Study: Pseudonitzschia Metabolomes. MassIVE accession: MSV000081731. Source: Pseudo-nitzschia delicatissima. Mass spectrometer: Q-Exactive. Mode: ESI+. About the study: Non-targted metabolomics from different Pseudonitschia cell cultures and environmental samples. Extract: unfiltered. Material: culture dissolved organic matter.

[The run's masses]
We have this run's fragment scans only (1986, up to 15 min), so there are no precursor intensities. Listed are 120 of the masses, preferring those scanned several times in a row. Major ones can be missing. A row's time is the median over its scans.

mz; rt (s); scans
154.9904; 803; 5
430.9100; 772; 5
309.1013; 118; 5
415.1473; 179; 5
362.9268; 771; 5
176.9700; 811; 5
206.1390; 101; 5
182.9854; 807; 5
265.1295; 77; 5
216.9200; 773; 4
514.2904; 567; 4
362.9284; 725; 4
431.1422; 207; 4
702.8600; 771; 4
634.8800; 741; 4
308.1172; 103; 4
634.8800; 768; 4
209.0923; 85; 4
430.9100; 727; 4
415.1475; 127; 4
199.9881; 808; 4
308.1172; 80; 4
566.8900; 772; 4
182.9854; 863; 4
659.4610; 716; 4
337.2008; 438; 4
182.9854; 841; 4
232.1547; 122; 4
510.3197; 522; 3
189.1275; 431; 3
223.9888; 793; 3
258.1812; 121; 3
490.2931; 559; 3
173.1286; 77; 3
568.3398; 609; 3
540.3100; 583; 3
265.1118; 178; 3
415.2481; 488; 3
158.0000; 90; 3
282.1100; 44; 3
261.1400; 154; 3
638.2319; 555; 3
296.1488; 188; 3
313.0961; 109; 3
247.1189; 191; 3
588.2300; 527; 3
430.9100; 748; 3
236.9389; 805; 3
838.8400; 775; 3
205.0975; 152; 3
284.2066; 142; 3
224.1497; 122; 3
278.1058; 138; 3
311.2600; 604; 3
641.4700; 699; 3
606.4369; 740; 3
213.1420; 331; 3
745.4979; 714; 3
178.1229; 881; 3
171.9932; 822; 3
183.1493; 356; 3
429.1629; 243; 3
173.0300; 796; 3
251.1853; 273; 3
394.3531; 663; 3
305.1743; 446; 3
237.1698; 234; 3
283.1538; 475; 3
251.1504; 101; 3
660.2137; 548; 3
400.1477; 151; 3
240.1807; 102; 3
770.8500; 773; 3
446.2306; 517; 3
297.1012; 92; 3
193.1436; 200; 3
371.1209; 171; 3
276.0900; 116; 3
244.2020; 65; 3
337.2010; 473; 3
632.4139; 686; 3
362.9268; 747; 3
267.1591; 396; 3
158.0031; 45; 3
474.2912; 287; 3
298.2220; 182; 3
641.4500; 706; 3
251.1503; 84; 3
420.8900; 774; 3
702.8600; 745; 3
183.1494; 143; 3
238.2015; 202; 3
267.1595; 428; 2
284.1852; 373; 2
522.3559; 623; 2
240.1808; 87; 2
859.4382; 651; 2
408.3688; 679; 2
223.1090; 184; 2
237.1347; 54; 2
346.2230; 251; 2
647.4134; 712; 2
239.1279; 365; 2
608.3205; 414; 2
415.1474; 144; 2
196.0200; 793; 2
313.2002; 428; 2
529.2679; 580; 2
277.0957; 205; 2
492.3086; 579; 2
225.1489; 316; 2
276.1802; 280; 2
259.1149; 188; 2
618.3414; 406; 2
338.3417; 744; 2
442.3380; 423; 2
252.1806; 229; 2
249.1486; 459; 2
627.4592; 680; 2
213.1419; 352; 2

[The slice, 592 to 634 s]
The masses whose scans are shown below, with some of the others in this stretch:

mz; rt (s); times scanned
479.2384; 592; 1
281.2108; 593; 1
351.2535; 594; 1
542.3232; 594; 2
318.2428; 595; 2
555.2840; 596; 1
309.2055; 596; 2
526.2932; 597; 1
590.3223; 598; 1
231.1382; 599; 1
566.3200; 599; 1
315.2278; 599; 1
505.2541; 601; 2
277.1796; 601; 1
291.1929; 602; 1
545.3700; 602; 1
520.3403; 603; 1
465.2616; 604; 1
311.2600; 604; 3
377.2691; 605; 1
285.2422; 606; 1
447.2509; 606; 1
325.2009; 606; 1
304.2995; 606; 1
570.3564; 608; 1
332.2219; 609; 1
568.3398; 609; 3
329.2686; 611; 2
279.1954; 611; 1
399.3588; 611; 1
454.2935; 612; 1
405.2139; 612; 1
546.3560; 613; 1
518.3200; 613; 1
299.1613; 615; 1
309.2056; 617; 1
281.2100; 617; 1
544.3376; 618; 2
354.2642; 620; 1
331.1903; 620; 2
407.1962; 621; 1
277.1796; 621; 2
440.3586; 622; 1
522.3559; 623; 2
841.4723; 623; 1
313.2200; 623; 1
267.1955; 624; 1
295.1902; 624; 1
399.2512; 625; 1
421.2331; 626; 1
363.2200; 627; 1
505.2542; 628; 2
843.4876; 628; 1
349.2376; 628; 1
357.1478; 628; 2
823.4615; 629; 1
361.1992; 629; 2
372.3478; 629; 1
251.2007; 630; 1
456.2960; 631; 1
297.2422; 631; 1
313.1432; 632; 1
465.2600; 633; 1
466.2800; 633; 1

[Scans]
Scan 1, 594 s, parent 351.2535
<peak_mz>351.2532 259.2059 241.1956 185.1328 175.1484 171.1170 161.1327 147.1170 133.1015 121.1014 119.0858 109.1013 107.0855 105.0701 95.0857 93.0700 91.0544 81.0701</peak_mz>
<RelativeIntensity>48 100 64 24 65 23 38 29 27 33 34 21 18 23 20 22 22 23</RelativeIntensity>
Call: Likely the lipid MG 18:4 (C21H34O4, [M+H]+). Confidence 0.71.
Peak formulas, by exact mass:
m/z 351.2532 C21H35O4+ precursor
m/z 259.2059 C18H27O+ (C3H8O3 lost)
m/z 241.1956 C18H25+
m/z 185.1328 C14H17+
m/z 175.1484 C13H19+
m/z 171.1170 C13H15+
m/z 161.1327 C12H17+
m/z 147.1170 C11H15+
m/z 133.1015 C10H13+
m/z 121.1014 C9H13+
m/z 119.0858 C9H11+
m/z 109.1013 C8H13+
m/z 107.0855 C8H11+
m/z 105.0701 C8H9+
m/z 95.0857 C7H11+
m/z 93.0700 C7H9+
m/z 91.0544 C7H7+
m/z 81.0701 C6H9+

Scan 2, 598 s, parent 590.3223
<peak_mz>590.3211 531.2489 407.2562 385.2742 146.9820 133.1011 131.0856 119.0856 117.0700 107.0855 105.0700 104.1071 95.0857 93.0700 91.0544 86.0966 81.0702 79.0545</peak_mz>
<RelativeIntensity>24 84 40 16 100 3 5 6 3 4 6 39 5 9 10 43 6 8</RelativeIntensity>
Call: A weak lead: LPC 22:6, C30H50NO7P, [M+Na]+. Confidence 0.60.
Peak formulas, by exact mass:
m/z 590.3211 C30H50NNaO7P+ precursor
m/z 531.2489 C27H41NaO7P+ (C3H9N lost)
m/z 385.2742 C25H37O3+
m/z 146.9820 C2H5NaO4P+
m/z 131.0856 C10H11+
m/z 119.0856 C9H11+
m/z 107.0855 C8H11+
m/z 105.0700 C8H9+
m/z 104.1071 C5H14NO+
m/z 95.0857 C7H11+
m/z 93.0700 C7H9+
m/z 91.0544 C7H7+
m/z 86.0966 C5H12N+
m/z 81.0702 C6H9+
m/z 79.0545 C6H7+

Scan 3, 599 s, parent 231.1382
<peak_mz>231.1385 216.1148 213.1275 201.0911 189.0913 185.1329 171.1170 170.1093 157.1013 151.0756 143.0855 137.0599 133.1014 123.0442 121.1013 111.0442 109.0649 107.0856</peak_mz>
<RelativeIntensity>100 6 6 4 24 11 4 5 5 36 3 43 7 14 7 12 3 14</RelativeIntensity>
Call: Composition C15H19O2+; not identified further. Possibly formed in the source. Confidence 1.00.
Peak formulas, by exact mass:
m/z 231.1385 C15H19O2+ precursor
m/z 216.1148 C14H16O2+•
m/z 213.1275 C15H17O+ (H2O lost)
m/z 201.0911 C13H13O2+ (C2H6 lost)
m/z 189.0913 C12H13O2+ (C3H6 lost)
m/z 185.1329 C14H17+ (CH2O2 lost)
m/z 171.1170 C13H15+ (C2H4O2 lost)
m/z 170.1093 C13H14+•
m/z 157.1013 C12H13+ (C3H6O2 lost)
m/z 151.0756 C9H11O2+ (C6H8 lost)
m/z 143.0855 C11H11+ (C4H8O2 lost)
m/z 137.0599 C8H9O2+ (C7H10 lost)
m/z 133.1014 C10H13+ (C5H6O2 lost)
m/z 123.0442 C7H7O2+
m/z 121.1013 C9H13+
m/z 111.0442 C6H7O2+
m/z 109.0649 C7H9O+
m/z 107.0856 C8H11+

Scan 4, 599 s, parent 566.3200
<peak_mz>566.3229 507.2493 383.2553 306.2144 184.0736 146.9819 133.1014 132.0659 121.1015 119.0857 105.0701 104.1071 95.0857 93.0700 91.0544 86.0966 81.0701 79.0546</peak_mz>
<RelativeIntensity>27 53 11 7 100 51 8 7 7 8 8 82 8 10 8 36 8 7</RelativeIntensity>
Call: Composition C28H50NNaO7P+; not identified further. Confidence 0.95. Likely class: Glycerophospholipids.
Peak formulas, by exact mass:
m/z 566.3229 C28H50NNaO7P+ precursor
m/z 507.2493 C25H41NaO7P+ (C3H9N lost)
m/z 146.9819 C2H5NaO4P+
m/z 133.1014 C10H13+
m/z 132.0659 C5H10NO3+
m/z 121.1015 C9H13+
m/z 119.0857 C9H11+
m/z 105.0701 C8H9+
m/z 104.1071 C5H14NO+
m/z 95.0857 C7H11+
m/z 93.0700 C7H9+
m/z 91.0544 C7H7+
m/z 86.0966 C5H12N+
m/z 81.0701 C6H9+
m/z 79.0546 C6H7+

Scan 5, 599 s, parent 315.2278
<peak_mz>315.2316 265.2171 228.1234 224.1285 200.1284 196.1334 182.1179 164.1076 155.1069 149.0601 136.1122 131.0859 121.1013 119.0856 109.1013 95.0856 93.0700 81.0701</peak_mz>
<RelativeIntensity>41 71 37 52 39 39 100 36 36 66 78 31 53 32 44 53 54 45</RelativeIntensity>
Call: Composition C16H31N2O4+; not identified further. Confidence 0.96.
Peak formulas, by exact mass:
m/z 315.2316 C16H31N2O4+ precursor
m/z 228.1234 C11H18NO4+ (C5H13N lost)
m/z 200.1284 C10H18NO3+
m/z 196.1334 C11H18NO2+
m/z 182.1179 C10H16NO2+
m/z 164.1076 C10H14NO+
m/z 155.1069 C9H15O2+
m/z 149.0601 C9H9O2+
m/z 136.1122 C9H14N+
m/z 131.0859 C10H11+
m/z 121.1013 C9H13+
m/z 119.0856 C9H11+
m/z 109.1013 C8H13+
m/z 95.0856 C7H11+
m/z 93.0700 C7H9+
m/z 81.0701 C6H9+

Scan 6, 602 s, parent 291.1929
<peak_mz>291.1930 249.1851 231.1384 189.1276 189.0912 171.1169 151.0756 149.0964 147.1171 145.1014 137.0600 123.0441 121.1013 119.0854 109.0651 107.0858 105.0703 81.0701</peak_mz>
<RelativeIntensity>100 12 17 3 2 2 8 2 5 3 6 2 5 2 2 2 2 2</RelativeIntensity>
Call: Fragments with one fitting formula: 121.1013 C9H13+, 109.0651 C7H9O+, 107.0858 C8H11+, 81.0701 C6H9+.

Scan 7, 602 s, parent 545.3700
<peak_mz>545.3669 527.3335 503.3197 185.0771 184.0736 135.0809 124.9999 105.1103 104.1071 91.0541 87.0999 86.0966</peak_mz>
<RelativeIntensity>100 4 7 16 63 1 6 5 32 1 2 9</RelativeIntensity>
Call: Fragments with one fitting formula: 104.1071 C5H14NO+, 86.0966 C5H12N+. Commonly read as 104.1071 (choline), though other structures fit.

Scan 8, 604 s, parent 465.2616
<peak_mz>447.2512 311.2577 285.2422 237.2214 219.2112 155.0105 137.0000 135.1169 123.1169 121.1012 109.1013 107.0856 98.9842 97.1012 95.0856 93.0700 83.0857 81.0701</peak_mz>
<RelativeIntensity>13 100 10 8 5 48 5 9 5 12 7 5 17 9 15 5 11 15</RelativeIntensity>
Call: Best ion formula, uncertain: C22H42O8P+. Confidence 0.81.
Peak formulas, by exact mass:
m/z 447.2512 C22H40O7P+ (H2O lost)
m/z 311.2577 C19H35O3+
m/z 285.2422 C17H33O3+
m/z 237.2214 C16H29O+
m/z 219.2112 C16H27+
m/z 155.0105 C3H8O5P+
m/z 137.0000 C3H6O4P+
m/z 135.1169 C10H15+
m/z 123.1169 C9H15+
m/z 121.1012 C9H13+
m/z 109.1013 C8H13+
m/z 107.0856 C8H11+
m/z 98.9842 H4O4P+
m/z 97.1012 C7H13+
m/z 95.0856 C7H11+
m/z 93.0700 C7H9+
m/z 83.0857 C6H11+
m/z 81.0701 C6H9+

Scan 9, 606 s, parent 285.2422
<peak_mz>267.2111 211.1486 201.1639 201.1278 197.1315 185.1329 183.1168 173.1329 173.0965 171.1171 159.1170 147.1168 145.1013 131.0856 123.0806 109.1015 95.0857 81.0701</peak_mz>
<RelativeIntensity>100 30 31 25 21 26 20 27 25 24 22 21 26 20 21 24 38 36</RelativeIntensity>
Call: Composition C17H33O3+; not identified further. A better scan would help confirm this.

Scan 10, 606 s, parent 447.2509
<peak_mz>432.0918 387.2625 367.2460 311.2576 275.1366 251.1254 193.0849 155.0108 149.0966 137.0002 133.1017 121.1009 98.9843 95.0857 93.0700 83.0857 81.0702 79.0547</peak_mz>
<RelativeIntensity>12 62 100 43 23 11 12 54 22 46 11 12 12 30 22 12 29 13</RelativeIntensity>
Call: Best ion formula, uncertain: C22H40O7P+. A better scan would help confirm this. Confidence 0.76.
Peak formulas, by exact mass:
m/z 311.2576 C19H35O3+
m/z 155.0108 C3H8O5P+
m/z 149.0966 C10H13O+
m/z 137.0002 C3H6O4P+
m/z 133.1017 C10H13+
m/z 121.1009 C9H13+
m/z 98.9843 H4O4P+
m/z 95.0857 C7H11+
m/z 93.0700 C7H9+
m/z 83.0857 C6H11+
m/z 81.0702 C6H9+
m/z 79.0547 C6H7+

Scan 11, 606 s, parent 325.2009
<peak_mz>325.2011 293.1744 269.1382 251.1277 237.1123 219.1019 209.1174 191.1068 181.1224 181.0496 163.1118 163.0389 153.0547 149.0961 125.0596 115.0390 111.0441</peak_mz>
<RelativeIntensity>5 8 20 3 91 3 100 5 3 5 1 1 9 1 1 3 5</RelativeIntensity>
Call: Likely formula C18H28O5 ([M+H]+, ion C18H29O5+). Confidence 0.84.
Peak formulas, by exact mass:
m/z 325.2011 C18H29O5+ precursor
m/z 293.1744 C17H25O4+ (CH4O lost)
m/z 269.1382 C14H21O5+ (C4H8 lost)
m/z 237.1123 C13H17O4+ (C5H12O lost)
m/z 209.1174 C12H17O3+
m/z 191.1068 C12H15O2+
m/z 181.0496 C9H9O4+
m/z 153.0547 C8H9O3+
m/z 111.0441 C6H7O2+

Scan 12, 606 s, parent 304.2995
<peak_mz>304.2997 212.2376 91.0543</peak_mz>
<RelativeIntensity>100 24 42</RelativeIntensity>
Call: [M]+ of C21H38N: Benzododecinium, CCCCCCCCCCCC[N+](C)(C)Cc1ccccc1, or an isomer much like it. Confidence 0.97. Likely class: Benzene and substituted derivatives.
Peak formulas, by exact mass:
m/z 304.2997 C21H38N+ precursor
m/z 212.2376 C14H30N+ (C7H8 lost)
m/z 91.0543 C7H7+

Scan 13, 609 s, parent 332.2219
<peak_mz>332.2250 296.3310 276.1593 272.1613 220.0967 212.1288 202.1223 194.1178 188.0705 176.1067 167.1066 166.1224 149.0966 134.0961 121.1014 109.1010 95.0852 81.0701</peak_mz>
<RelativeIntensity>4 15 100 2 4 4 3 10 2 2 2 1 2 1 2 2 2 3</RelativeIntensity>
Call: Best ion formula, uncertain: C20H30NO3+. Another ion of the same compound would help confirm this. Confidence 0.58.
Peak formulas, by exact mass:
m/z 332.2250 C20H30NO3+ precursor
m/z 276.1593 C16H22NO3+ (C4H8 lost)
m/z 220.0967 C12H14NO3+
m/z 212.1288 C11H18NO3+
m/z 194.1178 C11H16NO2+

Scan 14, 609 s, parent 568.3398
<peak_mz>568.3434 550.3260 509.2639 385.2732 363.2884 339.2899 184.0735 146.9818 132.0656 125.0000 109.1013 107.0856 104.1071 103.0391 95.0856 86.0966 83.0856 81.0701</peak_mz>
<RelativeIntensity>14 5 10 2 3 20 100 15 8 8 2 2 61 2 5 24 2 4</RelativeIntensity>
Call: Likely the lipid LPC 22:6 (C30H50NO7P, [M+H]+). Confidence 0.80.
Peak formulas, by exact mass:
m/z 568.3434 C30H51NO7P+ precursor
m/z 339.2899 C21H39O3+
m/z 184.0735 C5H15NO4P+
m/z 132.0656 C5H10NO3+
m/z 125.0000 C2H6O4P+
m/z 104.1071 C5H14NO+
m/z 95.0856 C7H11+
m/z 86.0966 C5H12N+

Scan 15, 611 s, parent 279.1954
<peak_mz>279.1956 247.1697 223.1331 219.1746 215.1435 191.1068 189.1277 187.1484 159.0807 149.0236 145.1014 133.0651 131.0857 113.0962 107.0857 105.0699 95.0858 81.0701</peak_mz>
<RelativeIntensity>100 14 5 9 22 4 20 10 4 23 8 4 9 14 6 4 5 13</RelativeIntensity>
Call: Composition C17H27O3+; not identified further. Confidence 0.99.
Peak formulas, by exact mass:
m/z 279.1956 C17H27O3+ precursor
m/z 247.1697 C16H23O2+ (CH4O lost)
m/z 223.1331 C13H19O3+ (C4H8 lost)
m/z 219.1746 C15H23O+ (C2H4O2 lost)
m/z 215.1435 C15H19O+
m/z 191.1068 C12H15O2+ (C5H12O lost)
m/z 189.1277 C13H17O+ (C4H10O2 lost)
m/z 187.1484 C14H19+ (C3H8O3 lost)
m/z 145.1014 C11H13+
m/z 133.0651 C9H9O+
m/z 131.0857 C10H11+
m/z 113.0962 C7H13O+
m/z 107.0857 C8H11+
m/z 105.0699 C8H9+
m/z 95.0858 C7H11+
m/z 81.0701 C6H9+

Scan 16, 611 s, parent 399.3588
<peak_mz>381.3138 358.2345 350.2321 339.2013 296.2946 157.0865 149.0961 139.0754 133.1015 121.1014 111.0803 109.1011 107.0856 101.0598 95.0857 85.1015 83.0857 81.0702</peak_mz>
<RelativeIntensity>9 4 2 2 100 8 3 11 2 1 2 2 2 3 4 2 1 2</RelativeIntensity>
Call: Likely pendecamaine, CCCCCCCCCCCCCCCC(=O)NCCC[N+](C)(C)CC(=O)[O-] or a close isomer (C23H46N2O3, [M+H]+). Confidence 0.78. Likely class: Carboxylic acids and derivatives.
Peak formulas, by exact mass:
m/z 296.2946 C19H38NO+
m/z 157.0865 C8H13O3+
m/z 139.0754 C8H11O2+

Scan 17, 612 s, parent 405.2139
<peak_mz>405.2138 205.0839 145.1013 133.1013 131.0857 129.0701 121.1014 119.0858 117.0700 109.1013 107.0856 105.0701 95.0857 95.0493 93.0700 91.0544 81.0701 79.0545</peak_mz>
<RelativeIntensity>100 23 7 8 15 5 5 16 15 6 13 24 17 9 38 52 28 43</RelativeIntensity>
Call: Fragments with one fitting formula: 145.1013 C11H13+, 133.1013 C10H13+, 131.0857 C10H11+, 129.0701 C10H9+, 121.1014 C9H13+, 119.0858 C9H11+, 117.0700 C9H9+, 109.1013 C8H13+, 107.0856 C8H11+, 105.0701 C8H9+, 95.0857 C7H11+, 95.0493 C6H7O+, 93.0700 C7H9+, 91.0544 C7H7+, 81.0701 C6H9+, 79.0545 C6H7+. Commonly read as 91.0544 (benzyl or tropylium), though other structures fit. Formula candidates: C20H29N4O5+, score 0.28; C19H33O9+, score 0.09.

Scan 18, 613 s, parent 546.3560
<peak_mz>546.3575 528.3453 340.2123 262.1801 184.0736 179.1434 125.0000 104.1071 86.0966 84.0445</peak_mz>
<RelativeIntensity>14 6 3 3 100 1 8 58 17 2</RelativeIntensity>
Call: [M+H]+ of LPC 20:3, C28H52NO7P (rule-based lipid annotation).
Peak formulas, by exact mass:
m/z 546.3575 C28H53NO7P+ precursor
m/z 528.3453 C28H51NO6P+ (H2O lost)
m/z 184.0736 C5H15NO4P+
m/z 125.0000 C2H6O4P+
m/z 104.1071 C5H14NO+
m/z 86.0966 C5H12N+

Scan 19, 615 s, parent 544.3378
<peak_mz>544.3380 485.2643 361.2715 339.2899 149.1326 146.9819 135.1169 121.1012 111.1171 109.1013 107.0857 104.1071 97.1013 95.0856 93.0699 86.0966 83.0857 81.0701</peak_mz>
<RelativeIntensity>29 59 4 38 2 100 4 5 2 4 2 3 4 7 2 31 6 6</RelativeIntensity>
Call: Likely the lipid LPC 18:1 (C26H52NO7P, [M+Na]+). Confidence 0.89.
Peak formulas, by exact mass:
m/z 544.3380 C26H52NNaO7P+ precursor
m/z 485.2643 C23H43NaO7P+ (C3H9N lost)
m/z 339.2899 C21H39O3+
m/z 146.9819 C2H5NaO4P+
m/z 135.1169 C10H15+
m/z 121.1012 C9H13+
m/z 109.1013 C8H13+
m/z 97.1013 C7H13+
m/z 95.0856 C7H11+
m/z 86.0966 C5H12N+
m/z 83.0857 C6H11+
m/z 81.0701 C6H9+

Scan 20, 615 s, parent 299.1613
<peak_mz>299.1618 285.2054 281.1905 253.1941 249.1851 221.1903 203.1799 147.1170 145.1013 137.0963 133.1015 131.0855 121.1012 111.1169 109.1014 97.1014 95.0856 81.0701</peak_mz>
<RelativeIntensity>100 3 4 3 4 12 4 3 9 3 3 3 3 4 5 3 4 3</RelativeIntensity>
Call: Best ion formula, uncertain: C17H24NaO3+. Another ion of the same compound would help confirm this. Confidence 0.72.
Peak formulas, by exact mass:
m/z 299.1618 C17H24NaO3+ precursor
m/z 203.1799 C15H23+ (C2HNaO3 lost)
m/z 147.1170 C11H15+
m/z 145.1013 C11H13+
m/z 137.0963 C9H13O+
m/z 133.1015 C10H13+
m/z 131.0855 C10H11+
m/z 121.1012 C9H13+
m/z 111.1169 C8H15+
m/z 109.1014 C8H13+
m/z 97.1014 C7H13+
m/z 95.0856 C7H11+
m/z 81.0701 C6H9+

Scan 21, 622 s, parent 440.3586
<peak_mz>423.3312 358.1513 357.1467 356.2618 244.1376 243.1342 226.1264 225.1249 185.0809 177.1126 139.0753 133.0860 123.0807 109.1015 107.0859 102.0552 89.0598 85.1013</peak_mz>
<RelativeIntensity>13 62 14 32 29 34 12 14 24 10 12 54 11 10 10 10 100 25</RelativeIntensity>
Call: Best ion formula, uncertain: C22H50NO7+. Confidence 0.59.
Chance of each structure for C22H46O7 [M+NH4]+:
0.38 CCCCCCCCCCOCCOCCOCCOCCOCCOCCO
0.62 something else
Peak formulas, by exact mass:
m/z 423.3312 C22H47O7+ (NH3 lost)
m/z 185.0809 C9H13O4+
m/z 177.1126 C8H17O4+
m/z 139.0753 C8H11O2+
m/z 133.0860 C6H13O3+
m/z 123.0807 C8H11O+
m/z 109.1015 C8H13+
m/z 107.0859 C8H11+
m/z 89.0598 C4H9O2+
m/z 85.1013 C6H13+

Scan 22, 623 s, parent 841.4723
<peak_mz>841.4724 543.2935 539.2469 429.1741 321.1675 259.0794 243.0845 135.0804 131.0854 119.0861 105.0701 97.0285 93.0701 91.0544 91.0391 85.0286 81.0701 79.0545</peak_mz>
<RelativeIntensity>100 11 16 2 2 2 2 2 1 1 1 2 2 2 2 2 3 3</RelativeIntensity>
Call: Fragments with one fitting formula: 131.0854 C10H11+, 119.0861 C9H11+, 105.0701 C8H9+, 97.0285 C5H5O2+, 93.0701 C7H9+, 91.0544 C7H7+, 91.0391 C3H7O3+, 85.0286 C4H5O2+, 81.0701 C6H9+, 79.0545 C6H7+. Commonly read as 91.0544 (benzyl or tropylium), though other structures fit.

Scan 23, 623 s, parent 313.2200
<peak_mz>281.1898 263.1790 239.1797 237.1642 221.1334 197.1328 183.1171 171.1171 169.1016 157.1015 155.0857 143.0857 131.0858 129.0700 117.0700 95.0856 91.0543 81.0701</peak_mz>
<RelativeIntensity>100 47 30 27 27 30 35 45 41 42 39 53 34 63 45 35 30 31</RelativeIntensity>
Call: Fragments with one fitting formula: 95.0856 C7H11+, 91.0543 C7H7+, 81.0701 C6H9+. Commonly read as 91.0543 (benzyl or tropylium), though other structures fit.

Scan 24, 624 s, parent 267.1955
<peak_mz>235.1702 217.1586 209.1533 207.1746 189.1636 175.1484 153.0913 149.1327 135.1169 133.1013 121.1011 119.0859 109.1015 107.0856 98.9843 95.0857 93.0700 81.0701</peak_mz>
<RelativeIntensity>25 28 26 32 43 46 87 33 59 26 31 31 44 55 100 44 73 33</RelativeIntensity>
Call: Composition C16H27O3+; not identified further. Confidence 1.00.
Chance of each structure for C16H26O3 [M+H]+:
0.16 COC(=O)C=C(C)CCC=C(C)CCC1OC1(C)C
0.84 something else
Peak formulas, by exact mass:
m/z 235.1702 C15H23O2+ (CH4O lost)
m/z 217.1586 C15H21O+
m/z 209.1533 C13H21O2+ (C3H6O lost)
m/z 207.1746 C14H23O+ (C2H4O2 lost)
m/z 189.1636 C14H21+ (C2H6O3 lost)
m/z 175.1484 C13H19+ (C3H8O3 lost)
m/z 153.0913 C9H13O2+
m/z 149.1327 C11H17+
m/z 135.1169 C10H15+
m/z 133.1013 C10H13+
m/z 121.1011 C9H13+
m/z 119.0859 C9H11+
m/z 109.1015 C8H13+
m/z 107.0856 C8H11+
m/z 95.0857 C7H11+
m/z 93.0700 C7H9+
m/z 81.0701 C6H9+

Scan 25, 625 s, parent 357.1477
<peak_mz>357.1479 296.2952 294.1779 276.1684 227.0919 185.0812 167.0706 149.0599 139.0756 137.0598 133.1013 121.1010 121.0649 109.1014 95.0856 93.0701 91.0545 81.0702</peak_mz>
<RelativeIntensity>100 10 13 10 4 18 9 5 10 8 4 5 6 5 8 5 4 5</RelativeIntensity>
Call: Fragments with one fitting formula: 133.1013 C10H13+, 121.1010 C9H13+, 121.0649 C8H9O+, 109.1014 C8H13+, 95.0856 C7H11+, 93.0701 C7H9+, 91.0545 C7H7+, 81.0702 C6H9+. Commonly read as 91.0545 (benzyl or tropylium), though other structures fit.

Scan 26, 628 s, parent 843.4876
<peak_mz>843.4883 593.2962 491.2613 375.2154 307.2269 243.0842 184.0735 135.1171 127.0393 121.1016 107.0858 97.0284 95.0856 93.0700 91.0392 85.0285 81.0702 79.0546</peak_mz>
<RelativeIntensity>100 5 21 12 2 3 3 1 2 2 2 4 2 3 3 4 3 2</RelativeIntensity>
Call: Fragments with one fitting formula: 135.1171 C10H15+, 127.0393 C6H7O3+, 121.1016 C9H13+, 107.0858 C8H11+, 97.0284 C5H5O2+, 95.0856 C7H11+, 93.0700 C7H9+, 91.0392 C3H7O3+, 85.0285 C4H5O2+, 81.0702 C6H9+, 79.0546 C6H7+.

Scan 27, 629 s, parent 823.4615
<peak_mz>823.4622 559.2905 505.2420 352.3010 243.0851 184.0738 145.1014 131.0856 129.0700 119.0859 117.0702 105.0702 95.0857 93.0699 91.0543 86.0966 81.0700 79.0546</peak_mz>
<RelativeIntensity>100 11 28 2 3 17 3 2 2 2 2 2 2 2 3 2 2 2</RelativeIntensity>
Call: Fragments with one fitting formula: 145.1014 C11H13+, 131.0856 C10H11+, 129.0700 C10H9+, 119.0859 C9H11+, 117.0702 C9H9+, 105.0702 C8H9+, 95.0857 C7H11+, 93.0699 C7H9+, 91.0543 C7H7+, 86.0966 C5H12N+, 81.0700 C6H9+, 79.0546 C6H7+.

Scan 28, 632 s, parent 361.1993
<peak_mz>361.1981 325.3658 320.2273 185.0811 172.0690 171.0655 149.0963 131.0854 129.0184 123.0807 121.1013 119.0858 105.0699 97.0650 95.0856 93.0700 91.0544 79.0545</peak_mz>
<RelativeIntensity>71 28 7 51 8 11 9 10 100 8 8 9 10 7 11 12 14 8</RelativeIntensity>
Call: Best ion formula, uncertain: C19H30NaO5+. Another ion of the same compound would help confirm this. Confidence 0.55.
Peak formulas, by exact mass:
m/z 361.1981 C19H30NaO5+ precursor
m/z 185.0811 C9H13O4+
m/z 171.0655 C8H11O4+
m/z 149.0963 C10H13O+
m/z 131.0854 C10H11+
m/z 129.0184 C5H5O4+
m/z 123.0807 C8H11O+
m/z 121.1013 C9H13+
m/z 119.0858 C9H11+
m/z 105.0699 C8H9+
m/z 97.0650 C6H9O+
m/z 95.0856 C7H11+
m/z 93.0700 C7H9+
m/z 91.0544 C7H7+
m/z 79.0545 C6H7+

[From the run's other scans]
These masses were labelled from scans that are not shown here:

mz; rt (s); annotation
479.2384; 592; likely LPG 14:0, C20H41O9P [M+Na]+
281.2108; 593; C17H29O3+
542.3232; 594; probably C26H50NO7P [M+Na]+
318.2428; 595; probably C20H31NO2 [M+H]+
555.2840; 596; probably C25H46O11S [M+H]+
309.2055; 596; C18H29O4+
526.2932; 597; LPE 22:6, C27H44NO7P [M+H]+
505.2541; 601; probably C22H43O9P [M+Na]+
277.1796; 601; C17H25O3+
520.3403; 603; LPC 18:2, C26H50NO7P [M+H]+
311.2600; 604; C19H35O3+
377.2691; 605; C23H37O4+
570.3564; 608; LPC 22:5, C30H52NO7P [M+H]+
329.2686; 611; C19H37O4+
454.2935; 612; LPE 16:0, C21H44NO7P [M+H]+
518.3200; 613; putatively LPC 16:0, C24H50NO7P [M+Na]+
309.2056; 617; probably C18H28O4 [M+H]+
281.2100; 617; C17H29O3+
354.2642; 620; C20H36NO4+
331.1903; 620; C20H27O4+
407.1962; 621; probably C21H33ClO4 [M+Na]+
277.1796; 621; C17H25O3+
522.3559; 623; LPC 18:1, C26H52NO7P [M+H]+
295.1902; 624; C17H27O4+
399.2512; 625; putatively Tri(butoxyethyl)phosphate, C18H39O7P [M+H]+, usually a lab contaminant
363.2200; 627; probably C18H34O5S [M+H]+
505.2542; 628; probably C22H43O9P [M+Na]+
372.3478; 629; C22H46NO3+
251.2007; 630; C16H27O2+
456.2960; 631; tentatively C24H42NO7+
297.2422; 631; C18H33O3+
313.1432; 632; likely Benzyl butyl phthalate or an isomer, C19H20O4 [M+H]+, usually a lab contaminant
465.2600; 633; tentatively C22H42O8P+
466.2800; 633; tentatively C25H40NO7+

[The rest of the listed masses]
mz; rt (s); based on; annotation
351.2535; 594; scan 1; likely MG 18:4, C21H34O4 [M+H]+
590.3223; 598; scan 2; tentatively LPC 22:6, C30H50NO7P [M+Na]+
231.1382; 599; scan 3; C15H19O2+
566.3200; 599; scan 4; C28H50NNaO7P+
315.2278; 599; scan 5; C16H31N2O4+
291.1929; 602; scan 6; unknown
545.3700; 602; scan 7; unknown
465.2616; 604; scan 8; tentatively C22H42O8P+
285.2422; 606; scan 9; probably C17H33O3+
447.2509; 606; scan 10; tentatively C22H40O7P+
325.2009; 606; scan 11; probably C18H28O5 [M+H]+
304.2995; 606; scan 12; Benzododecinium or an isomer, C21H38N [M]+, usually a lab contaminant
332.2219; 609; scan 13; tentatively C20H30NO3+
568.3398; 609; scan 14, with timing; likely LPC 22:6, C30H50NO7P [M+H]+, though it may just be [M+Na]+ of the molecule that gives 546.3560 (LPC 20:3)
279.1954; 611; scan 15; C17H27O3+
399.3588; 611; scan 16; likely pendecamaine or an isomer, C23H46N2O3 [M+H]+, usually a lab contaminant
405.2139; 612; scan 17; unknown
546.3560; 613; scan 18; LPC 20:3, C28H52NO7P [M+H]+
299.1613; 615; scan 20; tentatively C17H24NaO3+
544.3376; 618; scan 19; likely LPC 18:1, C26H52NO7P [M+Na]+
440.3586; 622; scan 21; tentatively C22H50NO7+
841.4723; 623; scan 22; unknown
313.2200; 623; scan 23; unknown
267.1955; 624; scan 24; C16H27O3+
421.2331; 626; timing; probably [M+Na]+ of the molecule that gives 399.2512 (putatively Tri(butoxyethyl)phosphate), usually a lab contaminant
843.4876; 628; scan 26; unknown
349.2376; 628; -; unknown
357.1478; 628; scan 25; unknown
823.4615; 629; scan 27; unknown
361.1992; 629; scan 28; tentatively C19H30NaO5+

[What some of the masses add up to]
- At 625 s, 2 masses probably come from one molecule, putatively Tri(butoxyethyl)phosphate (C18H39O7P), usually a lab contaminant: 399.2512 [M+H]+ and 421.2331 [M+Na]+.